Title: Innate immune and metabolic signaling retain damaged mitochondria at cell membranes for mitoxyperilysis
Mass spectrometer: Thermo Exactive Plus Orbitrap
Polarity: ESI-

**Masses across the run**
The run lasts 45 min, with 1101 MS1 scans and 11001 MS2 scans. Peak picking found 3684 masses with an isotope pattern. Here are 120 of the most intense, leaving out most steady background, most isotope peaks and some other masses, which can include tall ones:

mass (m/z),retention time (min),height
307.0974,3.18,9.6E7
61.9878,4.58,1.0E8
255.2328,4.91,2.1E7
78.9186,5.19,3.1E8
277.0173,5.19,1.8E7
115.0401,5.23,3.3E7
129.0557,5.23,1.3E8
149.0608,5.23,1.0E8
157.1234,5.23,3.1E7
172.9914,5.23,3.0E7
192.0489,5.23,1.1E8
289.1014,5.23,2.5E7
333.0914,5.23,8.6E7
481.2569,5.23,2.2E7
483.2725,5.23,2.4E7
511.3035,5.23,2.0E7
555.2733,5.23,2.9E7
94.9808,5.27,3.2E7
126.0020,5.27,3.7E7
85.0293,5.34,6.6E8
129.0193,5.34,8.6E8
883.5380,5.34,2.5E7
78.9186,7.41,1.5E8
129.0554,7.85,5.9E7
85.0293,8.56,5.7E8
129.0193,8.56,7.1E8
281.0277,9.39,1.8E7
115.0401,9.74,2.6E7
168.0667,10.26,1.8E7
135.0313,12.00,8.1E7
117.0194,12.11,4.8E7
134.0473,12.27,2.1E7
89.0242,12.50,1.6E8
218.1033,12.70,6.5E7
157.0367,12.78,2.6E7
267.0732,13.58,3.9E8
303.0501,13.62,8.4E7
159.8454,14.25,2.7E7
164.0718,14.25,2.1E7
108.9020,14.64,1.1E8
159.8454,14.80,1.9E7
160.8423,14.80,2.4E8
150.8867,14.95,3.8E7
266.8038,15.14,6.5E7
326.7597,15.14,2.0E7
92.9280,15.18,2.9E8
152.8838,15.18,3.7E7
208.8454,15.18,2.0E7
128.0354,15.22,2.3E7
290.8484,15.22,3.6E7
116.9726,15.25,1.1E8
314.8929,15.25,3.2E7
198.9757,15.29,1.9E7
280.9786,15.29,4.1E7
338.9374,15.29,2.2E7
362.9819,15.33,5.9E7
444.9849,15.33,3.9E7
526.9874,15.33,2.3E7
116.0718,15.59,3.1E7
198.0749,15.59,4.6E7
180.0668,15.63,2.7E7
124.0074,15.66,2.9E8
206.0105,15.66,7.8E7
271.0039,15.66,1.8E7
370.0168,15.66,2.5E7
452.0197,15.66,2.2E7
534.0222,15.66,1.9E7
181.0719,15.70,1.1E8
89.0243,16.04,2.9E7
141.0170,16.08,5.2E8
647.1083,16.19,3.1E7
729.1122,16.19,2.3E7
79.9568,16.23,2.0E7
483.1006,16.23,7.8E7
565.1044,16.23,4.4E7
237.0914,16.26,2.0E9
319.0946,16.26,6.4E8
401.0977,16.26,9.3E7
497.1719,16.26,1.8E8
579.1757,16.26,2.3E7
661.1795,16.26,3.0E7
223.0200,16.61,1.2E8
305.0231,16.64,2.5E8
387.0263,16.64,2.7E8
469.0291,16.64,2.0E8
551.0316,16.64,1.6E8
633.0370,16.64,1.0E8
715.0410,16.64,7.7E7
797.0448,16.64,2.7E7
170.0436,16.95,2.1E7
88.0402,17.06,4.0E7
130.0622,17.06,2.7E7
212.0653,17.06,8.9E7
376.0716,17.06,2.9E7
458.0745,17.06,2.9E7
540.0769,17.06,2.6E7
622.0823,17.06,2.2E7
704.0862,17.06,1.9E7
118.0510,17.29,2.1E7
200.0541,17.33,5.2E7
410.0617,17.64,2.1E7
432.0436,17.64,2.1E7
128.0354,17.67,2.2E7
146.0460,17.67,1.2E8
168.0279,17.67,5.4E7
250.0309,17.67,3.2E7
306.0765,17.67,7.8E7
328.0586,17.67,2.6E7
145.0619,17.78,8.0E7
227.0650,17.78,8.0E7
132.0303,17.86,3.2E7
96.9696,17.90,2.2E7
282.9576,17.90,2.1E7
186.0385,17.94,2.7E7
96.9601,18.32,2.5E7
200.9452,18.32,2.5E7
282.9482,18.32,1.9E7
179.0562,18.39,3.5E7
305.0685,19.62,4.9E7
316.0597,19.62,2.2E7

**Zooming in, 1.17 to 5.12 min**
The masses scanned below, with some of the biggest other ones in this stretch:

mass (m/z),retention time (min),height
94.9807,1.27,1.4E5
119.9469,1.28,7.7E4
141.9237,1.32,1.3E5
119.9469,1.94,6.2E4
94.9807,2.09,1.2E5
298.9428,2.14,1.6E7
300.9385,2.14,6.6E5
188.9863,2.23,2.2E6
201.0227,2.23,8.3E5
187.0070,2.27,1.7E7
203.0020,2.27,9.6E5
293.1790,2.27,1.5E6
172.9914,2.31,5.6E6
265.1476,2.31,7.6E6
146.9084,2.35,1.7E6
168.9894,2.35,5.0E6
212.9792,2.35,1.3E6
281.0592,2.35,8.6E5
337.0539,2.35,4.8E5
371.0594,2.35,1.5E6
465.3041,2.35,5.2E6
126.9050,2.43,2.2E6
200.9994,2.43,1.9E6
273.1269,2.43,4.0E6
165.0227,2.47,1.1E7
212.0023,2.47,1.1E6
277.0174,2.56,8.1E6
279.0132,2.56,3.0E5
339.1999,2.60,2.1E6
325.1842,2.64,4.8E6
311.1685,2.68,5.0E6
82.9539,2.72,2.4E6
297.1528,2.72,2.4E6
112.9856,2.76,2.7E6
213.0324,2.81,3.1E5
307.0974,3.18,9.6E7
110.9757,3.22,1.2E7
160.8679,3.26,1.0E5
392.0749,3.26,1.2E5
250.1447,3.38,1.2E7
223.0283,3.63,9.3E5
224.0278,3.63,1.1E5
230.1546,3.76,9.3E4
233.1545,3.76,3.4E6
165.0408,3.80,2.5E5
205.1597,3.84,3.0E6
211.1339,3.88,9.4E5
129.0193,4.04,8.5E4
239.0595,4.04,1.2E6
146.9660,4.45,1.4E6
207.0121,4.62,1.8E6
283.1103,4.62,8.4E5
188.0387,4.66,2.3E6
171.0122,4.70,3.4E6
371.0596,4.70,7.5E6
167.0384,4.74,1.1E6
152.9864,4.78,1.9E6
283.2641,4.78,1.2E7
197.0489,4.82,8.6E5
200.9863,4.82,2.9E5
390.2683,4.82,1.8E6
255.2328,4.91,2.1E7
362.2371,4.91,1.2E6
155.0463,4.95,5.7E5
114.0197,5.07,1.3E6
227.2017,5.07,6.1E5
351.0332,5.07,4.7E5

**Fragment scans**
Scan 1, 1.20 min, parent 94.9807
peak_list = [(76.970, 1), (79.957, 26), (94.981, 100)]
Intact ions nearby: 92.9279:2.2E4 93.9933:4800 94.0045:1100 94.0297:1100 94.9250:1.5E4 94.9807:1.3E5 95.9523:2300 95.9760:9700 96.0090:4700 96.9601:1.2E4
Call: [M-H]- of CH4O3S; a weak lead is Methanesulfonic acid, CS(=O)(=O)O or something close to it. Confidence 0.51.
Ranked candidates for CH4O3S [M-H]-: Methanesulfonic acid, CS(=O)(=O)O: 0.48; other: 0.52
Assigned peaks: 76.970 CHO2S-; 94.981 precursor

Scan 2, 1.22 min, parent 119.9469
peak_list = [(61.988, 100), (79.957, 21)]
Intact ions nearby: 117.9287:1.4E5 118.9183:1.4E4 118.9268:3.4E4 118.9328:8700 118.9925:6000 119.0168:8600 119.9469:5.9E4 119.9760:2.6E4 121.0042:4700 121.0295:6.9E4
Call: Reads as inorganic or metal-containing ion. Confidence 0.65.

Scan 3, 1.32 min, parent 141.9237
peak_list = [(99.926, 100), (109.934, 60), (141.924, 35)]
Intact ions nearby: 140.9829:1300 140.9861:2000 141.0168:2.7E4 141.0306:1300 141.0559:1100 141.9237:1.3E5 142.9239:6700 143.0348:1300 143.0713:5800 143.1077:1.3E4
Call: Reads as inorganic or metal-containing ion. Confidence 0.65.

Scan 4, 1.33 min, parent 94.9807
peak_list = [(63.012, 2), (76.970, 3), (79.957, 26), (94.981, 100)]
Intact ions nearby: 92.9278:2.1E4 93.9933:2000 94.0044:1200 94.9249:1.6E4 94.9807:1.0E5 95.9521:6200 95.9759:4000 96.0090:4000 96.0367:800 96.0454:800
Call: [M-H]- of CH4O3S; best candidate, uncertain: Methanesulfonic acid, CS(=O)(=O)O. Confidence 0.51.
Ranked candidates for CH4O3S [M-H]-: Methanesulfonic acid, CS(=O)(=O)O: 0.51; methanesulfinoperoxoic acid, CS(=O)OO: 0.07; 3-hydroxy-3-methyldioxathiirane, CS1(O)OO1: 0.04; other: 0.38
Assigned peaks: 76.970 CHO2S-; 94.981 precursor

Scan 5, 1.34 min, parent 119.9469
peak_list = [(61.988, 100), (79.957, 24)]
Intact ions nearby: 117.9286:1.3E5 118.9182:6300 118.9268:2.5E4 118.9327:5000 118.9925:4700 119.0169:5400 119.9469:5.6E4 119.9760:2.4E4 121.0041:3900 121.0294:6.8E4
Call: Reads as inorganic or metal-containing ion. Confidence 0.65.

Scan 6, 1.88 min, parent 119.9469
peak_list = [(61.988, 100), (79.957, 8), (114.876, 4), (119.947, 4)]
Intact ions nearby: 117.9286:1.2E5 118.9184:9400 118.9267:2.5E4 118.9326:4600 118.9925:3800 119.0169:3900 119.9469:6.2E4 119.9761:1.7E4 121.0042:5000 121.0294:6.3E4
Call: Reads as inorganic or metal-containing ion. Confidence 0.65.

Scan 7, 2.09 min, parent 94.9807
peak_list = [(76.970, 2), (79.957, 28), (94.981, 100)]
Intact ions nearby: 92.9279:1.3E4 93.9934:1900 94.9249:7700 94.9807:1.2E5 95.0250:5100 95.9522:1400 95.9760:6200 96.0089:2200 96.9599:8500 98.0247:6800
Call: [M-H]- of CH4O3S; best candidate, uncertain: Methanesulfonic acid, CS(=O)(=O)O. Confidence 0.51.
Ranked candidates for CH4O3S [M-H]-: Methanesulfonic acid, CS(=O)(=O)O: 0.51; methanesulfinoperoxoic acid, CS(=O)OO: 0.13; C=S(=O)(O)O: 0.03; other: 0.33
Assigned peaks: 76.970 CHO2S-; 94.981 precursor

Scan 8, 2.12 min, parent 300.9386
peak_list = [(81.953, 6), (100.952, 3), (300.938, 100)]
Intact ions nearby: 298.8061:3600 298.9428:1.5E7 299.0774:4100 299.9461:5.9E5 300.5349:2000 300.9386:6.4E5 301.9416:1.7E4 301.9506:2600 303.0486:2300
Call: Reads as inorganic or metal-containing ion. Confidence 0.80.

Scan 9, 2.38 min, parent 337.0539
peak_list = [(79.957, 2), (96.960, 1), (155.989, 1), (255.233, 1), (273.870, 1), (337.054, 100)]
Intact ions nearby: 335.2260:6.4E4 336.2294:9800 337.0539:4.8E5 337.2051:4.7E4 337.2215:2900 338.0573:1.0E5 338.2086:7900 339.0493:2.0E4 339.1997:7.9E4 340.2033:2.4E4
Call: Tentative composition C19H13O4S-. Confidence 0.64.
Ranked candidates for C19H14O4S [M-H]-: benzo[a]anthracen-7-ylmethyl hydrogen sulfate, O=S(=O)(O)OCc1c2ccccc2cc2c1ccc1ccccc12: 0.42; chrysen-5-ylmethyl hydrogen sulfate, O=S(=O)(O)OCc1cc2ccccc2c2ccc3ccccc3c12: 0.08; other: 0.50
Assigned peaks: 96.960 HO4S-; 155.989 C6H4O3S-•; 337.054 precursor

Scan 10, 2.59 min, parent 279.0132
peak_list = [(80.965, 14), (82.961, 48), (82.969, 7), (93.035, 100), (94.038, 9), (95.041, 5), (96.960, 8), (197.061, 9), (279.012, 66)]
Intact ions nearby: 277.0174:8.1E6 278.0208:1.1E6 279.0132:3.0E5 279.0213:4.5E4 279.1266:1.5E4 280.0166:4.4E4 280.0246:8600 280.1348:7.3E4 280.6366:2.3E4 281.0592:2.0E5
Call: Tentative composition C13H9O5S-. What was isolated is the M+2 isotope of that ion. Confidence 0.61.

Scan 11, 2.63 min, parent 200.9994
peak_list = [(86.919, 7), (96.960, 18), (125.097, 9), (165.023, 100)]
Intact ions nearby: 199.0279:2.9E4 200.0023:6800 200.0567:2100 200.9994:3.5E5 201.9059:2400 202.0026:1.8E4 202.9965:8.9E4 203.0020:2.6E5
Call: C5H10ClO4S-; most likely C5H10O4S as [M+Cl]-. No structure assigned. Confidence 0.89. Likely class: Organic sulfuric acids and derivatives. This ion alone may not settle the call.
Assigned peaks: 96.960 HO4S-; 165.023 C5H9O4S-

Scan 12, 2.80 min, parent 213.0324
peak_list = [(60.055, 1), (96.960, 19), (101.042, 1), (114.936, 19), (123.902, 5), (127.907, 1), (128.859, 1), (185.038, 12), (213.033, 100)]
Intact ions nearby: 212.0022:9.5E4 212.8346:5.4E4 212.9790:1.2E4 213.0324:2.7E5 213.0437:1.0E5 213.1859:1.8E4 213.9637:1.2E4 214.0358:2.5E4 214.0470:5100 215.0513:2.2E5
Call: Probably not a sample metabolite as such: copper adduct ion, CuC8H15ONa-. Confidence 0.60.

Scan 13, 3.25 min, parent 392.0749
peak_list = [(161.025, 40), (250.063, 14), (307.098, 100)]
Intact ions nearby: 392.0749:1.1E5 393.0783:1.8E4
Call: Candidate ion formulas, none certain: C17H18N3O4S2-, score 0.37. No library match.

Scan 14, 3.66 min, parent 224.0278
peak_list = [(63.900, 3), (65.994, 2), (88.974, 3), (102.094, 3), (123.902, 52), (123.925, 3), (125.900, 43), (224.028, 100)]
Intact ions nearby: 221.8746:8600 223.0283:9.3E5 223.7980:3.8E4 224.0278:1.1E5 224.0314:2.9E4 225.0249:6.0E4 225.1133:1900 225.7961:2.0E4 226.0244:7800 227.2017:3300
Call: Reads as inorganic or metal-containing ion. Confidence 0.65.

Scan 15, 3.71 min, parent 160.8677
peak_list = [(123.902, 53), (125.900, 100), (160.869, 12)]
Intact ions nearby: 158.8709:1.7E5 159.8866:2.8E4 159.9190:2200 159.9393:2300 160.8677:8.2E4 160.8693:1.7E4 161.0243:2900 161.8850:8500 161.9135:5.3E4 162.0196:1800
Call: Reads as inorganic or metal-containing ion. Confidence 0.65.

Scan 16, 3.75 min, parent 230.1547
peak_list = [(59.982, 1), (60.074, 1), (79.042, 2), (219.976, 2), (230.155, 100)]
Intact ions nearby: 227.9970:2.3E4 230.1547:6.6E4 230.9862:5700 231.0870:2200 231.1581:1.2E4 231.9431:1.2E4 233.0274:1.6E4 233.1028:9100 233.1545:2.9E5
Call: Tentative composition C15H20NO-.

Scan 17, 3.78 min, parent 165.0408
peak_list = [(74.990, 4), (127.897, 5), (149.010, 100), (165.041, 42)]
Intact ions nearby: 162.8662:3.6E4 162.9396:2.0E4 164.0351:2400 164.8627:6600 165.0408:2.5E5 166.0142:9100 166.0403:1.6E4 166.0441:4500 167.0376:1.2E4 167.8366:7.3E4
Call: Candidate ion formulas, none certain: C6H13OS2-, score 0.33. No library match.

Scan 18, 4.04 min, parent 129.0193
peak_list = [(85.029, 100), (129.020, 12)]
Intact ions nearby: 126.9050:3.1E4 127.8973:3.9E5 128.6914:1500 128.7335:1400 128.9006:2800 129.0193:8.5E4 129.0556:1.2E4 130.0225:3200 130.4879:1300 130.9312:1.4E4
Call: C5H5O4-; most likely C5H6O4 as [M-H]-. No structure assigned. A better scan would help confirm this. Confidence 0.79.
Assigned peaks: 85.029 C4H5O2-; 129.020 precursor

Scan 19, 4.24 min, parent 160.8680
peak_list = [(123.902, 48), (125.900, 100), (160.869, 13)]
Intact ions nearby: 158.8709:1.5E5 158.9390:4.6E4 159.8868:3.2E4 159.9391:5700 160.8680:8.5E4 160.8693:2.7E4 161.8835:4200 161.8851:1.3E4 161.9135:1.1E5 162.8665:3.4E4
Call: Reads as inorganic or metal-containing ion. Confidence 0.65.

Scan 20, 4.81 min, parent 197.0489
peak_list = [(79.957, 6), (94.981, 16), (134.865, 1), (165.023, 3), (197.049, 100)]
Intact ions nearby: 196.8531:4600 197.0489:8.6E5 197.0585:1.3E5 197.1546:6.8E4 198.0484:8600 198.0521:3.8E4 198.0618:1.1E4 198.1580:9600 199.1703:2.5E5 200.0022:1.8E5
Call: C6H13O5S-; most likely C6H14O5S as [M-H]-. No structure assigned. Confidence 0.94. Likely class: Organic sulfonic acids and derivatives.
Assigned peaks: 94.981 CH3O3S-; 165.023 C5H9O4S-; 197.049 precursor

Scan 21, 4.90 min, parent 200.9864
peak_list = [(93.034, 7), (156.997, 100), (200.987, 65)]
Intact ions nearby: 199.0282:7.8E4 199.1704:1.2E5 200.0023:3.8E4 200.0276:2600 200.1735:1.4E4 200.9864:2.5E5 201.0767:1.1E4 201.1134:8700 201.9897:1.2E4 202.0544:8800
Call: C7H5O5S- fits the precursor's mass; [M-H]- of C7H6O5S. Structure not assigned.
Assigned peaks: 93.034 C6H5O-; 156.997 C6H5O3S-; 200.987 precursor

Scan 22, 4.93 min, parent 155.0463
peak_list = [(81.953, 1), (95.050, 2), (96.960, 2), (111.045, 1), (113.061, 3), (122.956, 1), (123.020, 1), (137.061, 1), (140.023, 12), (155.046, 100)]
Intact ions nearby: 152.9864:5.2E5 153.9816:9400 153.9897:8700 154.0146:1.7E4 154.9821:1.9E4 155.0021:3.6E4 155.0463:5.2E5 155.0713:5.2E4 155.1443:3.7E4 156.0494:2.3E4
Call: C6H7N2O3-; most likely C6H8N2O3 as [M-H]-. No structure assigned. Confidence 0.95.
Ranked candidates for C6H8N2O3 [M-H]-: 6-methoxy-5-methyl-1H-pyrimidine-2,4-dione, COc1[nH]c(=O)[nH]c(=O)c1C: 0.14; other: 0.86
Assigned peaks: 123.020 C5H3N2O2-; 140.023 C5H4N2O3-•; 155.046 precursor

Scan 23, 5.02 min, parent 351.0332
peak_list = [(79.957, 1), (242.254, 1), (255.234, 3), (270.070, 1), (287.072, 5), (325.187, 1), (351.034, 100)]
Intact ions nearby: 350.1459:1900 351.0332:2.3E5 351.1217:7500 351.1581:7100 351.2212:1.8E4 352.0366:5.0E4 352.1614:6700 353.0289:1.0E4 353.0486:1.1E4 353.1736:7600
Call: C19H11O5S-; most likely C19H12O5S as [M-H]-. No structure assigned. Confidence 0.95.
Ranked candidates for C19H12O5S [M-H]-: 2-(3-oxoxanthen-9-yl)benzenesulfonic acid, O=c1ccc2c(-c3ccccc3S(=O)(=O)O)c3ccccc3oc-2c1: 0.26; O=S1(=O)OC2(c3ccccc3Oc3cc(O)ccc32)c2ccccc21 (in silico): 0.04; 2-(dibenzofuran-2-carbonyl)benzenesulfonic acid, O=C(c1ccc2oc3ccccc3c2c1)c1ccccc1S(=O)(=O)O: 0.04; other: 0.66
Assigned peaks: 287.072 C19H11O3-; 351.034 precursor

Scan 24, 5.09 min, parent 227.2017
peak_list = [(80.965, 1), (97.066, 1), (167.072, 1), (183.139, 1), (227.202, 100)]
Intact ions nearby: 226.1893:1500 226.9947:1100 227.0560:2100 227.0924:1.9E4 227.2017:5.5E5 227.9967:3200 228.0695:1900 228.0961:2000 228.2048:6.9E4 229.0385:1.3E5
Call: C14H27O2-; most likely C14H28O2 as [M-H]-. No structure assigned. Confidence 0.77.
Assigned peaks: 97.066 C6H9O-; 183.139 C11H19O2-; 227.202 precursor

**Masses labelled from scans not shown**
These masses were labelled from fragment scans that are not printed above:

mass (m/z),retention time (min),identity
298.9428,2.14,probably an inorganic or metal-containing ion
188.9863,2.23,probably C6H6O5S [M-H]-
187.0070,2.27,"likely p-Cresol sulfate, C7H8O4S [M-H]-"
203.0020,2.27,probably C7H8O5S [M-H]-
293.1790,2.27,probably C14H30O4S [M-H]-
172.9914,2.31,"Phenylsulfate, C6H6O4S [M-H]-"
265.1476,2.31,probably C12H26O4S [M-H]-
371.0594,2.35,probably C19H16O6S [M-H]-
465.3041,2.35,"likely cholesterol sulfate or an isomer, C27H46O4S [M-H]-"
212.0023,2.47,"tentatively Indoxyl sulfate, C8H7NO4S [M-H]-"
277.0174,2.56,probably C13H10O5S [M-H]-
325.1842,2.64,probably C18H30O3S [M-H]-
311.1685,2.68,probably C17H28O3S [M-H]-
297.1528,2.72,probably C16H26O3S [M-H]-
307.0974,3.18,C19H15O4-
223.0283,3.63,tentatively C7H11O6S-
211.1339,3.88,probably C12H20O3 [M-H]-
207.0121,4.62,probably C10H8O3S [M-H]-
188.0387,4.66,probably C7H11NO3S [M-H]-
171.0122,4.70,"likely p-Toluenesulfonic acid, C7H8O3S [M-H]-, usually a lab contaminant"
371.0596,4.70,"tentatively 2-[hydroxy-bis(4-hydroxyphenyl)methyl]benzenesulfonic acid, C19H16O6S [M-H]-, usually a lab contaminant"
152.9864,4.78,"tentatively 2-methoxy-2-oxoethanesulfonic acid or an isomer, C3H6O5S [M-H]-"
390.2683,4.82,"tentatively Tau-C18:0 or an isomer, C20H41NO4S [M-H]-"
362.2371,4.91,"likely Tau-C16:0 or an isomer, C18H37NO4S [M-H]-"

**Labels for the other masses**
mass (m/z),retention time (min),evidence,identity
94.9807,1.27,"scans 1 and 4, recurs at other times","tentatively Methanesulfonic acid or an isomer, CH4O3S [M-H]-, usually a lab contaminant (perhaps background, or a peak's tail)"
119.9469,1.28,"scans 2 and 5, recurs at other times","probably an inorganic or metal-containing ion (perhaps background, or a peak's tail)"
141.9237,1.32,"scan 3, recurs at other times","probably an inorganic or metal-containing ion (perhaps background, or a peak's tail)"
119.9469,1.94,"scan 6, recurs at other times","probably an inorganic or metal-containing ion (perhaps background, or a peak's tail)"
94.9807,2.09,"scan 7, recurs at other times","tentatively Methanesulfonic acid, CH4O3S [M-H]-, usually a lab contaminant (perhaps background, or a peak's tail)"
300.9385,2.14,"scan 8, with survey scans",probably an isotope peak of 298.9428
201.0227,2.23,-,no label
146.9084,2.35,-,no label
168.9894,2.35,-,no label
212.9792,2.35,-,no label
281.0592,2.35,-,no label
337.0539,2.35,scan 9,tentatively C19H13O4S-
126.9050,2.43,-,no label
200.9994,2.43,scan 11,probably C5H10O4S [M+Cl]-
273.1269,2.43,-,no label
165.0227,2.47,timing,probably [M-H]- of the molecule that gives 200.9994 (C5H10O4S)
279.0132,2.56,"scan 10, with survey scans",probably an isotope peak of 277.0174
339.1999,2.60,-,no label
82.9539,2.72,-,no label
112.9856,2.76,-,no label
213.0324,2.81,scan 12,probably a copper adduct ion
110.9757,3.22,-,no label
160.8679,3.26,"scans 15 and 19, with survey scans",probably an isotope peak of 158.8709
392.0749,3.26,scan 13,no label
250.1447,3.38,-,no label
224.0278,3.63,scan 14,probably an inorganic or metal-containing ion
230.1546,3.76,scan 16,tentatively C15H20NO-
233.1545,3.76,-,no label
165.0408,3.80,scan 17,no label
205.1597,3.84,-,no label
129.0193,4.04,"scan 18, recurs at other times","probably C5H6O4 [M-H]- (perhaps background, or a peak's tail)"
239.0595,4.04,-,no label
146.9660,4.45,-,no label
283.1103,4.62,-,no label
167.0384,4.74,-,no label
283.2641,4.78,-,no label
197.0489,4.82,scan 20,probably C6H14O5S [M-H]-
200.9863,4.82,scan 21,probably C7H6O5S [M-H]-
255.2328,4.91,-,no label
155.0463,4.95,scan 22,probably C6H8N2O3 [M-H]-
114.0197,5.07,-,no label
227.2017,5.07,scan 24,probably C14H28O2 [M-H]-
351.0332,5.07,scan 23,probably C19H12O5S [M-H]-

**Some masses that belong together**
- At 2.43 min, 2 masses probably come from one molecule, C5H10O4S: 200.9994 [M+Cl]- and 165.0227 [M-H]-.